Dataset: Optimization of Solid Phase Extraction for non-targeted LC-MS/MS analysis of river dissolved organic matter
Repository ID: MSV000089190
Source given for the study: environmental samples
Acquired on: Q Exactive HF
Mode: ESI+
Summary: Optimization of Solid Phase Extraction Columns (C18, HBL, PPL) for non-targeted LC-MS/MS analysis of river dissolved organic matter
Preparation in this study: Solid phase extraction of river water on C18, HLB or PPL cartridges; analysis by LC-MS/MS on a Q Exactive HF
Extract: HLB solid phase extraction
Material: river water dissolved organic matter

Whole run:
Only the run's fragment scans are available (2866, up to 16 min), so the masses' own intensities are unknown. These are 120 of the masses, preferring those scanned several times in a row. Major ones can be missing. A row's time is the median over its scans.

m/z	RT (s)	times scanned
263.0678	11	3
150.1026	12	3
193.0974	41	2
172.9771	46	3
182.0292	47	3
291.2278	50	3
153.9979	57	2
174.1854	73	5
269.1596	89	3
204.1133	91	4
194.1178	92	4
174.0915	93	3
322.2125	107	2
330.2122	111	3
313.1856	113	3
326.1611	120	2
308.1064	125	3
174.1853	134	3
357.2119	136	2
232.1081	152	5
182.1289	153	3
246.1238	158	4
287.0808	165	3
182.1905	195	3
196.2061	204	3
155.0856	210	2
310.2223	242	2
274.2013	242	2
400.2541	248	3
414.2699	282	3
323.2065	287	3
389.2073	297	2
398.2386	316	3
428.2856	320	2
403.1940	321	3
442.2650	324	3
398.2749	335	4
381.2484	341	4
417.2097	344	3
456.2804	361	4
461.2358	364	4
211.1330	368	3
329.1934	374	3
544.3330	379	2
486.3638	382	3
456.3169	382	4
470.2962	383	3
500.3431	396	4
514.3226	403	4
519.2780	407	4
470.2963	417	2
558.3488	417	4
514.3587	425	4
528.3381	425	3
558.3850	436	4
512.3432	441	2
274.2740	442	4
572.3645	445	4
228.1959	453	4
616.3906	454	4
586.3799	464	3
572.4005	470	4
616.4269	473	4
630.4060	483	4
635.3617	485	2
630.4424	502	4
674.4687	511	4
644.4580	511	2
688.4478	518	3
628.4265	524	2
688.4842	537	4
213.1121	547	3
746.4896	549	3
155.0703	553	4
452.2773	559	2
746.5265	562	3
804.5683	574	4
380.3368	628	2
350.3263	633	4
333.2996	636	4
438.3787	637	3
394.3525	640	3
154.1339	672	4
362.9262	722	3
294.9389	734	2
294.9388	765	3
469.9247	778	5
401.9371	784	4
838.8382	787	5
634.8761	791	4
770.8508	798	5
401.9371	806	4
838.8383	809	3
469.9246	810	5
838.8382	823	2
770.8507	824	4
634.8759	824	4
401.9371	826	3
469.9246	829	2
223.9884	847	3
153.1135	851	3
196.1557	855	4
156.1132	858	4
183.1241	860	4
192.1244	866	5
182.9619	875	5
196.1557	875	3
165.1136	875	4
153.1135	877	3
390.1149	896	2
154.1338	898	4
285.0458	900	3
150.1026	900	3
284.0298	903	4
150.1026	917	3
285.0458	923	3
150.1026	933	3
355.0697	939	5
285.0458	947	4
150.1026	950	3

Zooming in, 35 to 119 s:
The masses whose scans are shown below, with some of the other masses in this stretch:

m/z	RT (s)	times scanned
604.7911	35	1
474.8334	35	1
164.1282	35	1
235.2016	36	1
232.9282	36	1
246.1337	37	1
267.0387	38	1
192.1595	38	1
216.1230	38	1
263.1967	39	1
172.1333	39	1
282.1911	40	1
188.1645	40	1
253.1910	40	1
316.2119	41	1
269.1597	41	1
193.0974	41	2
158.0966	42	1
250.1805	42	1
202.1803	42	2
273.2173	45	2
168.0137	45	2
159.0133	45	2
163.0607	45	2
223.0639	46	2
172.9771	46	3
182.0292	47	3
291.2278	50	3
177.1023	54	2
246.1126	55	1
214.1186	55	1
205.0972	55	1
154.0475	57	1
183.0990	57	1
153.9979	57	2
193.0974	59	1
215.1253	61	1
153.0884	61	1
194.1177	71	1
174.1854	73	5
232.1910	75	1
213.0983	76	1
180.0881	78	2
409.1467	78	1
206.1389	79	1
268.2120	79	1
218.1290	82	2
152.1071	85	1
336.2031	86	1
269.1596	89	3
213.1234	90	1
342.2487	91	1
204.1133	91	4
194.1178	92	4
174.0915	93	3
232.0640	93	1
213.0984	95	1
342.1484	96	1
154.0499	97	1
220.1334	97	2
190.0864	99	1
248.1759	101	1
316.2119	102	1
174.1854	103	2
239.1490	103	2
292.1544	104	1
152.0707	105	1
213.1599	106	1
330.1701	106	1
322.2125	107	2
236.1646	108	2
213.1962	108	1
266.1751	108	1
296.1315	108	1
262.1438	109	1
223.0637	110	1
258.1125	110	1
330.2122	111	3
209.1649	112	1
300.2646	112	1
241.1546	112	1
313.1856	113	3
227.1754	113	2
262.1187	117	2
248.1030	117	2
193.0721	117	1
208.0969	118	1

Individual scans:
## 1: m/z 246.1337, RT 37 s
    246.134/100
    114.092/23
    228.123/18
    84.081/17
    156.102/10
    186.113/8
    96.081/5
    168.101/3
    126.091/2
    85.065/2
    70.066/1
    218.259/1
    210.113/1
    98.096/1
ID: Composition C11H20NO5+; not identified further. Estimated probability 0.99.
Annotated peaks:
246.134 precursor
228.123 C11H18NO4+ loss of H2O
186.113 C9H16NO3+ loss of C2H4O2
168.101 C9H14NO2+ loss of C2H6O3
156.102 C8H14NO2+ loss of C3H6O3
126.091 C7H12NO+ loss of C4H8O4
114.092 C6H12NO+ loss of C5H8O4
96.081 C6H10N+ loss of C5H10O5
85.065 C5H9O+ loss of C6H11NO4
84.081 C5H10N+ loss of C6H10O5
70.066 C4H8N+ loss of C7H12O5

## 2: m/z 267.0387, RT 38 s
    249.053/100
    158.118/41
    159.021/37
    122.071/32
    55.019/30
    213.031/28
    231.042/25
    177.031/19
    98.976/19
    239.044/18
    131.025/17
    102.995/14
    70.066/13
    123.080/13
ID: Losses from the precursor: CO to 239.044. Small ions: 122.071 C6H8N3+, 70.066 C4H8N+. No formula scored well. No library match.

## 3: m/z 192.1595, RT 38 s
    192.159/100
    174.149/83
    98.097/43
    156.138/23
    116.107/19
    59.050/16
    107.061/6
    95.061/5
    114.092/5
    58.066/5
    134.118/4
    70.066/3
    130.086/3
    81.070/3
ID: C9H21NO3, [M+H]+: Triisopropanolamine or an isomer (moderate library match). CC(O)CN(CC(C)O)CC(C)O.
Annotated peaks:
192.159 precursor
174.149 C9H20NO2+ loss of H2O
156.138 C9H18NO+ loss of 2 H2O
116.107 C6H14NO+ loss of C3H8O2
114.092 C6H12NO+
98.097 C6H12N+
81.070 C6H9+
59.050 C3H7O+ loss of C6H15NO2

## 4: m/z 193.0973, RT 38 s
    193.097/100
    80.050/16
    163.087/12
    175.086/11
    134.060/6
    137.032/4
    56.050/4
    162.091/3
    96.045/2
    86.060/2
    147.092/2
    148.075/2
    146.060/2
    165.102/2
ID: Ion C10H13N2O2+, likely [M+H]+ of C10H12N2O2; structure open. Estimated probability 0.77.
Annotated peaks:
193.097 precursor
175.086 C10H11N2O+ loss of H2O
165.102 C9H13N2O+ loss of CO
163.087 C9H11N2O+ loss of CH2O
148.075 C9H10NO+ loss of CH3NO
147.092 C9H11N2+ loss of CH2O2
146.060 C9H8NO+ loss of CH5NO
134.060 C8H8NO+ loss of C2H5NO
96.045 C5H6NO+ loss of C5H7NO
86.060 C4H8NO+ loss of C6H5NO
80.050 C5H6N+ loss of C5H7NO2
56.050 C3H6N+ loss of C7H7NO2
Chance of each structure for C10H12N2O2 [M+H]+:
3-Hydroxycotinine, CN1C(=O)C(O)CC1c1cccnc1 25%
not listed 75%

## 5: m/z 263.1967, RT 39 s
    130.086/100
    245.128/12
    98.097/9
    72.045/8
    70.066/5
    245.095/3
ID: Ion C12H27N2O4+, likely [M+H]+ of C12H26N2O4; structure open. Estimated probability 0.86. Class: Carboxylic acids and derivatives.
Annotated peaks:
130.086 C6H12NO2+ loss of C6H15NO2
98.097 C6H12N+ loss of C6H15NO4
72.045 C3H6NO+ loss of C9H21NO3
70.066 C4H8N+ loss of C8H19NO4

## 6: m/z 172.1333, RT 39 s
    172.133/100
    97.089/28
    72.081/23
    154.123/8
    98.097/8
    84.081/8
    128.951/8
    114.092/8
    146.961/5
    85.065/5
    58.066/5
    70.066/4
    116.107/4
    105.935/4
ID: Composition C9H18NO2+; not identified further. Estimated probability 1.00.
Annotated peaks:
172.133 precursor
154.123 C9H16NO+ loss of H2O
116.107 C6H14NO+ loss of C3H4O
114.092 C6H12NO+ loss of C3H6O
98.097 C6H12N+ loss of C3H6O2
85.065 C5H9O+ loss of C4H9NO
84.081 C5H10N+ loss of C4H8O2
72.081 C4H10N+ loss of C5H8O2
70.066 C4H8N+ loss of C5H10O2
58.066 C3H8N+ loss of C6H10O2

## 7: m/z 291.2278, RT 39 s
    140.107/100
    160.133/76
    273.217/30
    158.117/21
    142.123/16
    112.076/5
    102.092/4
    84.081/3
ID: Ion C14H31N2O4+, likely [M+H]+ of C14H30N2O4; structure open. Estimated probability 0.95.
Annotated peaks:
273.217 C14H29N2O3+ loss of H2O
160.133 C8H18NO2+ loss of C6H13NO2
158.117 C8H16NO2+ loss of C6H15NO2
142.123 C8H16NO+ loss of C6H15NO3
140.107 C8H14NO+
112.076 C6H10NO+

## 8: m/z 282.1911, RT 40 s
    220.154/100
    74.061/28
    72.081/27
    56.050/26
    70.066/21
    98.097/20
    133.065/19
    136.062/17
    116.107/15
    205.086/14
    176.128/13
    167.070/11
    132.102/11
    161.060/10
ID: Ion C12H28NO6+, likely [M+H]+ of C12H27NO6; structure open. Estimated probability 0.94.
Annotated peaks:
220.154 C10H22NO4+ loss of C2H6O2
176.128 C8H18NO3+ loss of C4H10O3
136.062 C4H10NO4+ loss of C8H18O2
133.065 C9H9O+
132.102 C6H14NO2+ loss of C6H14O4
116.107 C6H14NO+ loss of C6H14O5
98.097 C6H12N+
74.061 C3H8NO+
72.081 C4H10N+
70.066 C4H8N+
56.050 C3H6N+
Chance of each structure for C12H27NO6 [M+H]+:
2-[2-[bis[2-(2-hydroxyethoxy)ethyl]amino]ethoxy]ethanol, OCCOCCN(CCOCCO)CCOCCO 50%
not listed 50%

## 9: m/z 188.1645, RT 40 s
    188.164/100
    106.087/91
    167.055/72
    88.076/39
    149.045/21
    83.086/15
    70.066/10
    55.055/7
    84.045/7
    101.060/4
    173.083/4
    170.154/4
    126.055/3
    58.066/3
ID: [M+H]+ of C10H21NO2; best candidate, uncertain: Cyclohexyldiethanolamine, OCCN(CCO)C1CCCCC1. Estimated probability 0.58. Class: Organonitrogen compounds.
Annotated peaks:
188.164 precursor
106.087 C4H12NO2+ loss of C6H10
101.060 C5H9O2+ loss of C5H13N
88.076 C4H10NO+ loss of C6H12O
84.045 C4H6NO+
83.086 C6H11+ loss of C4H11NO2
70.066 C4H8N+ loss of C6H14O2
55.055 C4H7+ loss of C6H15NO2
Chance of each structure for C10H21NO2 [M+H]+:
Cyclohexyldiethanolamine, OCCN(CCO)C1CCCCC1 58%
not listed 42%

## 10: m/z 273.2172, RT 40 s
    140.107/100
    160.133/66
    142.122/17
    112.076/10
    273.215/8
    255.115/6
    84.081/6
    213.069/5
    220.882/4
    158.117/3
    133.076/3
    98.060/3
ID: Elutes with scan 7, and together they fit one molecule, C14H30N2O4, as [M+H]+ there and [M+H-H2O]+ here. The ion is then C14H29N2O3+.
Annotated peaks:
273.215 precursor
160.133 C8H18NO2+ loss of C6H11NO
142.122 C8H16NO+ loss of C6H13NO2
140.107 C8H14NO+ loss of C6H15NO2
112.076 C6H10NO+ loss of C8H19NO2
84.081 C5H10N+ loss of C9H19NO3

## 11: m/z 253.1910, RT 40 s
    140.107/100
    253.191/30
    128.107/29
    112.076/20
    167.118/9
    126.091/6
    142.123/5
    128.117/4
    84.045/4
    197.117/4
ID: Composition C14H25N2O2+; not identified further. Estimated probability 1.00.
Annotated peaks:
253.191 precursor
167.118 C9H15N2O+ loss of C5H10O
142.123 C8H16NO+ loss of C6H9NO
140.107 C8H14NO+ loss of C6H11NO
128.107 C7H14NO+ loss of C7H11NO
126.091 C7H12NO+ loss of C7H13NO
112.076 C6H10NO+ loss of C8H15NO

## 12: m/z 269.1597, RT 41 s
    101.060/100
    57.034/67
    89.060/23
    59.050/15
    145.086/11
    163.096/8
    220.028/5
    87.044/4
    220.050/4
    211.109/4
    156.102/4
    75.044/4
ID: Ion C11H25O7+, likely [M+H]+ of C11H24O7; structure open. Estimated probability 0.99.
Annotated peaks:
163.096 C7H15O4+ loss of C4H10O3
145.086 C7H13O3+
101.060 C5H9O2+
89.060 C4H9O2+ loss of C7H16O5
87.044 C4H7O2+
59.050 C3H7O+
57.034 C3H5O+
Chance of each structure for C11H24O7 [M+H]+:
1,3-bis[2-(2-hydroxyethoxy)ethoxy]propan-2-ol, OCCOCCOCC(O)COCCOCCO 21%
2-[2-[2,3-bis(2-hydroxyethoxy)propoxy]ethoxy]ethanol, OCCOCCOCC(COCCO)OCCO 9%
2-[2-[1,3-bis(2-hydroxyethoxy)propan-2-yloxy]ethoxy]ethanol, OCCOCCOC(COCCO)COCCO 7%
OCCOCCOCC(CO)OCCOCCO (in silico) 3%
not listed 60%

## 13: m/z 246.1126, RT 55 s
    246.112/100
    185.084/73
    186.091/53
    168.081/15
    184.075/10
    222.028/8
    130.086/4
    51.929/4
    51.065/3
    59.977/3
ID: Composition C14H16NO3+; not identified further. Estimated probability 0.99.
Annotated peaks:
246.112 precursor
186.091 C12H12NO+ loss of C2H4O2
185.084 C12H11NO+•
184.075 C12H10NO+ loss of C2H6O2
168.081 C12H10N+ loss of C2H6O3
130.086 C6H12NO2+ loss of C8H4O

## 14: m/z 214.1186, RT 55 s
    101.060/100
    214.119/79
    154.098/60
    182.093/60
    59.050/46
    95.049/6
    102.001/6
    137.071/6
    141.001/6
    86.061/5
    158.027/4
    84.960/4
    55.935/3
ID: Ion C9H16N3O3+, likely [M+H]+ of C9H15N3O3; structure open. Estimated probability 0.96.
Annotated peaks:
214.119 precursor
182.093 C8H12N3O2+ loss of CH4O
154.098 C7H12N3O+ loss of C2H4O2
137.071 C7H9N2O+ loss of C2H7NO2
101.060 C5H9O2+ loss of C4H7N3O
95.049 C6H7O+ loss of C3H9N3O2
86.061 C4H8NO+ loss of C5H8N2O2
59.050 C3H7O+ loss of C6H9N3O2

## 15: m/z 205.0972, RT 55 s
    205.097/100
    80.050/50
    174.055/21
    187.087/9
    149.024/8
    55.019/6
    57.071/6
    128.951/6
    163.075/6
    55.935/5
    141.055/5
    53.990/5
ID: Ion C11H13N2O2+, likely [M+H]+ of C11H12N2O2; structure open. Estimated probability 0.91.
Annotated peaks:
205.097 precursor
187.087 C11H11N2O+ loss of H2O
174.055 C10H8NO2+ loss of CH5N
80.050 C5H6N+ loss of C6H7NO2
57.071 C4H9+ loss of C7H4N2O2
55.019 C3H3O+ loss of C8H10N2O

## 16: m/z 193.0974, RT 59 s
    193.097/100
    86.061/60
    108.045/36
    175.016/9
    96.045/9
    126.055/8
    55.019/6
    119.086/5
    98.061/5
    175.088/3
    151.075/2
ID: Composition C10H13N2O2+; not identified further. Estimated probability 0.96.
Annotated peaks:
193.097 precursor
175.088 C10H11N2O+ loss of H2O
126.055 C6H8NO2+ loss of C4H5N
119.086 C9H11+ loss of CH2N2O2
108.045 C6H6NO+ loss of C4H7NO
98.061 C5H8NO+ loss of C5H5NO
96.045 C5H6NO+ loss of C5H7NO
86.061 C4H8NO+ loss of C6H5NO
55.019 C3H3O+ loss of C7H10N2O

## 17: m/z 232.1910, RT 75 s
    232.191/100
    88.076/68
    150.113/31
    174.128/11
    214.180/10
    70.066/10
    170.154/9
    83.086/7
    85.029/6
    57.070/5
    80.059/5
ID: Ion C12H26NO3+, likely [M+H]+ of C12H25NO3; structure open. Estimated probability 0.92. Class: Organonitrogen compounds.
Annotated peaks:
232.191 precursor
214.180 C12H24NO2+ loss of H2O
170.154 C10H20NO+ loss of C2H6O2
150.113 C6H16NO3+ loss of C6H10
88.076 C4H10NO+ loss of C8H16O2
85.029 C4H5O2+
83.086 C6H11+ loss of C6H15NO3
70.066 C4H8N+ loss of C8H18O3
57.070 C4H9+ loss of C8H17NO3
Chance of each structure for C12H25NO3 [M+H]+:
2-[cyclohexyl-[2-(2-hydroxyethoxy)ethyl]amino]ethanol, OCCOCCN(CCO)C1CCCCC1 48%
not listed 52%

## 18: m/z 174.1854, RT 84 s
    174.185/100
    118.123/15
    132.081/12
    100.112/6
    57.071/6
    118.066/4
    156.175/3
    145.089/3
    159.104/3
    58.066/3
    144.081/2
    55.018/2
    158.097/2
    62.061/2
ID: Ion C10H24NO+, likely [M+H]+ of C10H23NO; structure open. Estimated probability 0.98. Class: Organonitrogen compounds.
Annotated peaks:
174.185 precursor
156.175 C10H22N+ loss of H2O
118.123 C6H16NO+ loss of C4H8
100.112 C6H14N+ loss of C4H10O
62.061 C2H8NO+ loss of C8H16
58.066 C3H8N+ loss of C7H16O
57.071 C4H9+ loss of C6H15NO

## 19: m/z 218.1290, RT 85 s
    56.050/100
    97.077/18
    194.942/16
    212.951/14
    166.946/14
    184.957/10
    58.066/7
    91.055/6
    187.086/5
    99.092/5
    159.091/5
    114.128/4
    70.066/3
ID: Best structure, with high confidence: Noramidopyrine, CNc1c(C)n(C)n(-c2ccccc2)c1=O (C12H15N3O, [M+H]+). Estimated probability 0.90. Class: Azoles.
Annotated peaks:
187.086 C11H11N2O+ loss of CH5N
159.091 C10H11N2+ loss of C2H5NO
99.092 C5H11N2+ loss of C7H5NO
97.077 C5H9N2+ loss of C7H7NO
91.055 C7H7+ loss of C5H9N3O
58.066 C3H8N+ loss of C9H8N2O
56.050 C3H6N+ loss of C9H10N2O
Chance of each structure for C12H15N3O [M+H]+:
Noramidopyrine, CNc1c(C)n(C)n(-c2ccccc2)c1=O 90%
not listed 10%

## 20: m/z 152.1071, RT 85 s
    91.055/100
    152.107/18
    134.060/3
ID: Composition C9H14NO+; not identified further. Estimated probability 1.00. Class: Benzene and substituted derivatives.
Annotated peaks:
152.107 precursor
91.055 C7H7+ loss of C2H7NO

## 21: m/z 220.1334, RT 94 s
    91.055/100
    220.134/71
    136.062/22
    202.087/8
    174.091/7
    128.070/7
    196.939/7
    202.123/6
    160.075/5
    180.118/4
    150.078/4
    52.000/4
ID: Ion formula probably C13H18NO2+. This spectrum alone may not be enough to confirm it. Estimated probability 0.84.
Annotated peaks:
220.134 precursor
202.123 C13H16NO+ loss of H2O
174.091 C11H12NO+ loss of C2H6O
160.075 C10H10NO+ loss of C3H8O
128.070 C6H10NO2+ loss of C7H8
91.055 C7H7+ loss of C6H11NO2

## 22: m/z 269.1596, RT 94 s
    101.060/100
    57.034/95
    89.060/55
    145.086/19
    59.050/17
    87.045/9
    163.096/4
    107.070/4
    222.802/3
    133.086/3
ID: Ion C11H25O7+, likely [M+H]+ of C11H24O7; structure open. Estimated probability 1.00.
Annotated peaks:
145.086 C7H13O3+
101.060 C5H9O2+
89.060 C4H9O2+ loss of C7H16O5
87.045 C4H7O2+
59.050 C3H7O+
57.034 C3H5O+
Chance of each structure for C11H24O7 [M+H]+:
1,3-bis[2-(2-hydroxyethoxy)ethoxy]propan-2-ol, OCCOCCOCC(O)COCCOCCO 21%
2-[2-[2,3-bis(2-hydroxyethoxy)propoxy]ethoxy]ethanol, OCCOCCOCC(COCCO)OCCO 9%
2-[2-[1,3-bis(2-hydroxyethoxy)propan-2-yloxy]ethoxy]ethanol, OCCOCCOC(COCCO)COCCO 7%
OCCOCCOCC(CO)OCCOCCO (in silico) 3%
not listed 60%

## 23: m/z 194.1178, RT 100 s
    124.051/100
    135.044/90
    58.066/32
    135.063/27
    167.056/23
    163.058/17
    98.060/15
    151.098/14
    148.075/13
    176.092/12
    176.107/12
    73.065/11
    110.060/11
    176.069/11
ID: Ion C11H16NO2+, likely [M+H]+ of C11H15NO2; structure open.

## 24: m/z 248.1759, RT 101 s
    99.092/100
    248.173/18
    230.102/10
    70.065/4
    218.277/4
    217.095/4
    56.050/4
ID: Ion C14H22N3O+, likely [M+H]+ of C14H21N3O; structure open. Estimated probability 0.98.
Annotated peaks:
248.173 precursor
99.092 C5H11N2+ loss of C9H11NO
70.065 C4H8N+ loss of C10H14N2O
Chance of each structure for C14H21N3O [M+H]+:
N-(2,6-dimethylphenyl)-2-piperazin-1-ylacetamide, Cc1cccc(C)c1NC(=O)CN1CCNCC1 49%
not listed 51%

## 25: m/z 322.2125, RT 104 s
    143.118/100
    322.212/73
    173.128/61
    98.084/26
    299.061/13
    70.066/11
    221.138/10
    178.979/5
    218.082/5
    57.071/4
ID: Best structure, with high confidence: O-Desarylranolazine, Cc1cccc(C)c1NC(=O)CN1CCN(CC(O)CO)CC1 (C17H27N3O3, [M+H]+). Estimated probability 0.95. Class: Benzene and substituted derivatives.
Annotated peaks:
322.212 precursor
173.128 C8H17N2O2+ from *CN1CCN(CC(O)CO)CC1
143.118 C7H15N2O+ loss of C10H13NO2
70.066 C4H8N+
57.071 C4H9+
Chance of each structure for C17H27N3O3 [M+H]+:
O-Desarylranolazine, Cc1cccc(C)c1NC(=O)CN1CCN(CC(O)CO)CC1 95%
not listed 5%

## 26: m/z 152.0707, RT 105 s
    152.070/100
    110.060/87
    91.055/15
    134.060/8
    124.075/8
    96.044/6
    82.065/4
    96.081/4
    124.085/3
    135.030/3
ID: Composition C8H10NO2+; not identified further. Estimated probability 1.00.
Annotated peaks:
152.070 precursor
134.060 C8H8NO+ loss of H2O
124.075 C7H10NO+ loss of CO
110.060 C6H8NO+ loss of C2H2O
96.081 C6H10N+ loss of C2O2
96.044 C5H6NO+ loss of C3H4O
91.055 C7H7+ loss of CH3NO2
82.065 C5H8N+ loss of C3H2O2

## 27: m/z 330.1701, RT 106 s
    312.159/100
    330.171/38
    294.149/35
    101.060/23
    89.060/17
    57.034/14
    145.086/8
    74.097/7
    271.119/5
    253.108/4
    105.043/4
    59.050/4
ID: Ion C19H24NO4+, likely [M+H]+ of C19H23NO4; structure open. Estimated probability 0.95.
Annotated peaks:
330.171 precursor
312.159 C19H22NO3+ loss of H2O
294.149 C19H20NO2+ loss of 2 H2O
145.086 C7H13O3+ loss of C12H11NO
101.060 C5H9O2+
74.097 C4H12N+
57.034 C3H5O+
Chance of each structure for C19H23NO4 [M+H]+:
Naloxol, C=CCN1CCC23c4c5ccc(O)c4OC2C(O)CCC3(O)C1C5 24%
C=CCN1CC2Cc3ccc(O)c4c3C3(C1)C(O4)C(O)CCC23O 6%
C=CCN1CCC23C4=C5CC(=O)C(O)=C4OC2CCCC3(O)C1C5 4%
C=CCN1CCC23CC(=O)CCC2(O)C1Cc1ccc(O)c(O)c13 4%
Oc1ccc2c3c1OC1C(O)CCC4(O)C(C2)N(C2CC2)CCC314 3%
not listed 59%

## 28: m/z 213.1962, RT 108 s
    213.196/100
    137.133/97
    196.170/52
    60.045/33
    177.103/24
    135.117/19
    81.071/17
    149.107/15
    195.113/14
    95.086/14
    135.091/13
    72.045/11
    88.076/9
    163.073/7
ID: Composition C12H25N2O+; not identified further. Estimated probability 0.99.
Annotated peaks:
213.196 precursor
196.170 C12H22NO+ loss of NH3
137.133 C10H17+ loss of C2H8N2O
135.117 C10H15+
95.086 C7H11+ loss of C5H14N2O
88.076 C4H10NO+ loss of C8H15N
81.071 C6H9+ loss of C6H16N2O
72.045 C3H6NO+ loss of C9H19N
60.045 C2H6NO+ loss of C10H19N

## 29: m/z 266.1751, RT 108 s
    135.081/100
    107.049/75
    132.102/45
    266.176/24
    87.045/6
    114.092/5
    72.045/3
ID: Composition C15H24NO3+; not identified further. Estimated probability 1.00.
Annotated peaks:
266.176 precursor
135.081 C9H11O+ loss of C6H13NO2
132.102 C6H14NO2+ loss of C9H10O
114.092 C6H12NO+ loss of C9H12O2
107.049 C7H7O+ loss of C8H17NO2
87.045 C4H7O2+ loss of C11H17NO

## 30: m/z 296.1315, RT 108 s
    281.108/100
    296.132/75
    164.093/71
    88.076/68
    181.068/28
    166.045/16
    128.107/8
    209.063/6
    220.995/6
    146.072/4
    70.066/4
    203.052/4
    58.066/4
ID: Ion C15H22NO3S+, likely [M+H]+ of C15H21NO3S; structure open. Estimated probability 0.97. Class: Benzene and substituted derivatives.
Annotated peaks:
296.132 precursor
281.108 C14H19NO3S+•
209.063 C11H13O2S+ loss of C4H9NO
181.068 C10H13OS+ loss of C5H9NO2
166.045 C9H10OS+•
128.107 C7H14NO+ loss of C8H8O2S
88.076 C4H10NO+
Chance of each structure for C15H21NO3S [M+H]+:
CS(=O)c1ccc(C(=O)C(C)(C)N2CCOCC2)cc1 (in silico) 22%
not listed 78%

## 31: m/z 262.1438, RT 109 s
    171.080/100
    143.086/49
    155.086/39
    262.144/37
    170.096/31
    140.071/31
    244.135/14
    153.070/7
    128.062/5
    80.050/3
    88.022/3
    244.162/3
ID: Composition C15H20NO3+; not identified further. Estimated probability 1.00.
Annotated peaks:
262.144 precursor
171.080 C12H11O+ loss of C3H9NO2
170.096 C12H12N+ loss of C3H8O3
155.086 C12H11+ loss of C3H9NO3
153.070 C12H9+
143.086 C11H11+ loss of C4H9NO3
140.071 C7H10NO2+ loss of C8H10O

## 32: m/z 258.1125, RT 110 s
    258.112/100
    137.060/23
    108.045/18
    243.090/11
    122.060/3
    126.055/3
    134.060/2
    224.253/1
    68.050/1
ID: Ion C15H16NO3+, likely [M+H]+ of C15H15NO3; structure open. Estimated probability 0.88.
Annotated peaks:
258.112 precursor
243.090 C14H13NO3+•
137.060 C8H9O2+ loss of C7H7NO
134.060 C8H8NO+ loss of C7H8O2
126.055 C6H8NO2+ loss of C9H8O
122.060 C7H8NO+ loss of C8H8O2
108.045 C6H6NO+ loss of C9H10O2
68.050 C4H6N+ loss of C11H10O3

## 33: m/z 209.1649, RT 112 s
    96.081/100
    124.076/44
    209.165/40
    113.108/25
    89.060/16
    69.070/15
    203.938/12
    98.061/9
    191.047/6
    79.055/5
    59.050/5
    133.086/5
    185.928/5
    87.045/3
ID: Composition C12H21N2O+; not identified further. Estimated probability 0.97.
Annotated peaks:
209.165 precursor
124.076 C7H10NO+ loss of C5H11N
113.108 C6H13N2+ loss of C6H8O
98.061 C5H8NO+ loss of C7H13N
96.081 C6H10N+ loss of C6H11NO
79.055 C6H7+ loss of C6H14N2O
69.070 C5H9+ loss of C7H12N2O
59.050 C3H7O+ loss of C9H14N2

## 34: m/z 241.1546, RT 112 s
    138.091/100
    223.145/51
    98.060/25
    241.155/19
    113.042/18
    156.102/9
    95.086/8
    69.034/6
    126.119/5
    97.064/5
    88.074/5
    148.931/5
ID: Ion C12H21N2O3+, likely [M+H]+ of C12H20N2O3; structure open. Estimated probability 0.87.
Annotated peaks:
241.155 precursor
223.145 C12H19N2O2+ loss of H2O
156.102 C8H14NO2+ loss of C4H7NO
138.091 C8H12NO+ loss of C4H9NO2
98.060 C5H8NO+ loss of C7H13NO2
97.064 C6H9O+ loss of C6H12N2O2
95.086 C7H11+ loss of C5H10N2O3
69.034 C4H5O+ loss of C8H16N2O2

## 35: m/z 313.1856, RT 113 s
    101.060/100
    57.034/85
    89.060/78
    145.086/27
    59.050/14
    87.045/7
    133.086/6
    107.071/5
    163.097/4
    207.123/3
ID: Ion C13H29O8+, likely [M+H]+ of C13H28O8; structure open. Estimated probability 1.00. Class: Glycerolipids.
Annotated peaks:
145.086 C7H13O3+
133.086 C6H13O3+ loss of C7H16O5
107.071 C4H11O3+
101.060 C5H9O2+
89.060 C4H9O2+
87.045 C4H7O2+
59.050 C3H7O+
57.034 C3H5O+
Chance of each structure for C13H28O8 [M+H]+:
OCCOCCOCCOCC(O)COCCOCCO (in silico) 13%
OCCOCCOCCOCC(CO)OCCOCCO 8%
OCCOCCOCC(COCCO)OCCOCCO 4%
pentaerythritol ethoxylate (3/4 EO/OH), OCCOCC(COCCO)(COCCO)COCCO 3%
not listed 72%

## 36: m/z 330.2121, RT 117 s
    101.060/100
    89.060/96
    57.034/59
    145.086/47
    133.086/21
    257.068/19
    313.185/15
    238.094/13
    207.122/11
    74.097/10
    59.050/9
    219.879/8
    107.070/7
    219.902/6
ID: Elutes with scan 35, and together they fit one molecule, C13H28O8, as [M+H]+ there and [M+NH4]+ here. That would make the ion C13H32NO8+.
Annotated peaks:
313.185 C13H29O8+ loss of NH3
145.086 C7H13O3+
133.086 C6H13O3+
107.070 C4H11O3+
101.060 C5H9O2+
89.060 C4H9O2+
59.050 C3H7O+
57.034 C3H5O+
Chance of each structure for C13H28O8 [M+NH4]+:
OCCOCCOCCOCC(O)COCCOCCO (in silico) 16%
OCCOCCOCCOCC(CO)OCCOCCO 4%
pentaerythritol ethoxylate (3/4 EO/OH), OCCOCC(COCCO)(COCCO)COCCO 3%
not listed 77%

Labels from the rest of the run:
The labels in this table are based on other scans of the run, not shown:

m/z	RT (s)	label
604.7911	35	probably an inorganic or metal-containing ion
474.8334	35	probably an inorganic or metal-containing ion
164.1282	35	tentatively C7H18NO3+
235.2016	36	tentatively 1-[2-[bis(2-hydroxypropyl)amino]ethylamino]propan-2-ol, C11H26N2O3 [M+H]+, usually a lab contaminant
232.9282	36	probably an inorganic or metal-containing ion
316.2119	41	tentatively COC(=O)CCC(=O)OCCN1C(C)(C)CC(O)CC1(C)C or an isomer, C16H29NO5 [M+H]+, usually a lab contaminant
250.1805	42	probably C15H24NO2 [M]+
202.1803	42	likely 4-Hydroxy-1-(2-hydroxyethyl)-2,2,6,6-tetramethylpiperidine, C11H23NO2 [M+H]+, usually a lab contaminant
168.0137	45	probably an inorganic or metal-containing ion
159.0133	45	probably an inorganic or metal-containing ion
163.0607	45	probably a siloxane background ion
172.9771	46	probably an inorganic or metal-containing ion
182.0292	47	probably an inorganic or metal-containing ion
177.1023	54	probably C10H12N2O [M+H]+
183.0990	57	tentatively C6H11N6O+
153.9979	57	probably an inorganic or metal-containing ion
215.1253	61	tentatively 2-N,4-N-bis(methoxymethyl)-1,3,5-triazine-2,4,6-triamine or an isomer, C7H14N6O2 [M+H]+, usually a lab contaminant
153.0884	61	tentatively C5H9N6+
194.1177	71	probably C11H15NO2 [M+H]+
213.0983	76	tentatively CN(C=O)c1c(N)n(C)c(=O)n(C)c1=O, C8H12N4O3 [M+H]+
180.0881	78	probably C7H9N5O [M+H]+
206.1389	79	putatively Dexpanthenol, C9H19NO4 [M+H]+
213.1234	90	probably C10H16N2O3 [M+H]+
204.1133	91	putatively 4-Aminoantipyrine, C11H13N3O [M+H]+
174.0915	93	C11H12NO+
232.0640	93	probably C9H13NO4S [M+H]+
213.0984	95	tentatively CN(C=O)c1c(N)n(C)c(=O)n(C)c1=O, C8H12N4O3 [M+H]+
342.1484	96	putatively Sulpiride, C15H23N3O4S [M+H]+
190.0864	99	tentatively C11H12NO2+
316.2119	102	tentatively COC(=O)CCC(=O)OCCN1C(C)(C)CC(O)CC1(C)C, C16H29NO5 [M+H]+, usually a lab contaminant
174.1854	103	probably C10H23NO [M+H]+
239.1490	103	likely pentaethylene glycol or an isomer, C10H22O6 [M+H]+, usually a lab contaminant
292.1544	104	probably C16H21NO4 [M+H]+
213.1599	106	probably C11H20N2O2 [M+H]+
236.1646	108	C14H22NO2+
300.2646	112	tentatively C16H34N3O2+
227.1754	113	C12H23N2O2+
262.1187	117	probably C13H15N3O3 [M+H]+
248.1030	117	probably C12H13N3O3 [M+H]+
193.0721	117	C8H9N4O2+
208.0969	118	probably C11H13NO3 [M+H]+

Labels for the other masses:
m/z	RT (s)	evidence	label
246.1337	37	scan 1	C11H20NO5+
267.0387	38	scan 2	unlabelled
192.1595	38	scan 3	tentatively Triisopropanolamine or an isomer, C9H21NO3 [M+H]+, usually a lab contaminant
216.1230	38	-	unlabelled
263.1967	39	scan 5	probably C12H26N2O4 [M+H]+
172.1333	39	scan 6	C9H18NO2+
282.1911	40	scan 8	probably C12H27NO6 [M+H]+
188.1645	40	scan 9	tentatively Cyclohexyldiethanolamine, C10H21NO2 [M+H]+, usually a lab contaminant
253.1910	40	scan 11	C14H25N2O2+
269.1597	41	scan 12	probably C11H24O7 [M+H]+
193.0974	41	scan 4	probably C10H12N2O2 [M+H]+
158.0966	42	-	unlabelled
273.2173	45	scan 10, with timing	probably [M+H-H2O]+ of the molecule that gives 291.2278 (C14H30N2O4)
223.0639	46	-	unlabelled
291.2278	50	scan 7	probably C14H30N2O4 [M+H]+
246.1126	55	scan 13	C14H16NO3+
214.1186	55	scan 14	probably C9H15N3O3 [M+H]+
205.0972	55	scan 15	probably C11H12N2O2 [M+H]+
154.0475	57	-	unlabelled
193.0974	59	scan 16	C10H13N2O2+
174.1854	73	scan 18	probably C10H23NO [M+H]+
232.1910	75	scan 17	probably C12H25NO3 [M+H]+
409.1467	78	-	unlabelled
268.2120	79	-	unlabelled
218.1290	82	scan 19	Noramidopyrine, C12H15N3O [M+H]+
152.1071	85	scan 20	C9H14NO+
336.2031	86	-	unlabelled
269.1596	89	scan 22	probably C11H24O7 [M+H]+, in a PEG-type series, so probably a contaminant
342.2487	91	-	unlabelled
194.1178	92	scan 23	probably C11H15NO2 [M+H]+
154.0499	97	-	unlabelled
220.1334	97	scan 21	tentatively C13H18NO2+
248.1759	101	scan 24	probably C14H21N3O [M+H]+
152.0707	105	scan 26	C8H10NO2+
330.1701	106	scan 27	probably C19H23NO4 [M+H]+
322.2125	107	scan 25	O-Desarylranolazine, C17H27N3O3 [M+H]+
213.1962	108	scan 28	C12H25N2O+
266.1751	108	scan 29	C15H24NO3+
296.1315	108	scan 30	probably C15H21NO3S [M+H]+
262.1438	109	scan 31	C15H20NO3+
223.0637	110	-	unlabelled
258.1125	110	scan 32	probably C15H15NO3 [M+H]+
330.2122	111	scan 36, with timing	probably [M+NH4]+ of the molecule that gives 313.1856 (C13H28O8), in a PEG-type series, so probably a contaminant
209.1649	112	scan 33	C12H21N2O+
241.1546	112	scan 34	probably C12H20N2O3 [M+H]+
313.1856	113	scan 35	probably C13H28O8 [M+H]+, in a PEG-type series, so probably a contaminant

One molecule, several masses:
- At 50 s, 2 masses probably come from one molecule, C14H30N2O4: 291.2278 [M+H]+ and 273.2173 [M+H-H2O]+.
- At 113 s, 2 masses probably come from one molecule, C13H28O8, in a PEG-type series, so probably a contaminant: 313.1856 [M+H]+ and 330.2122 [M+NH4]+.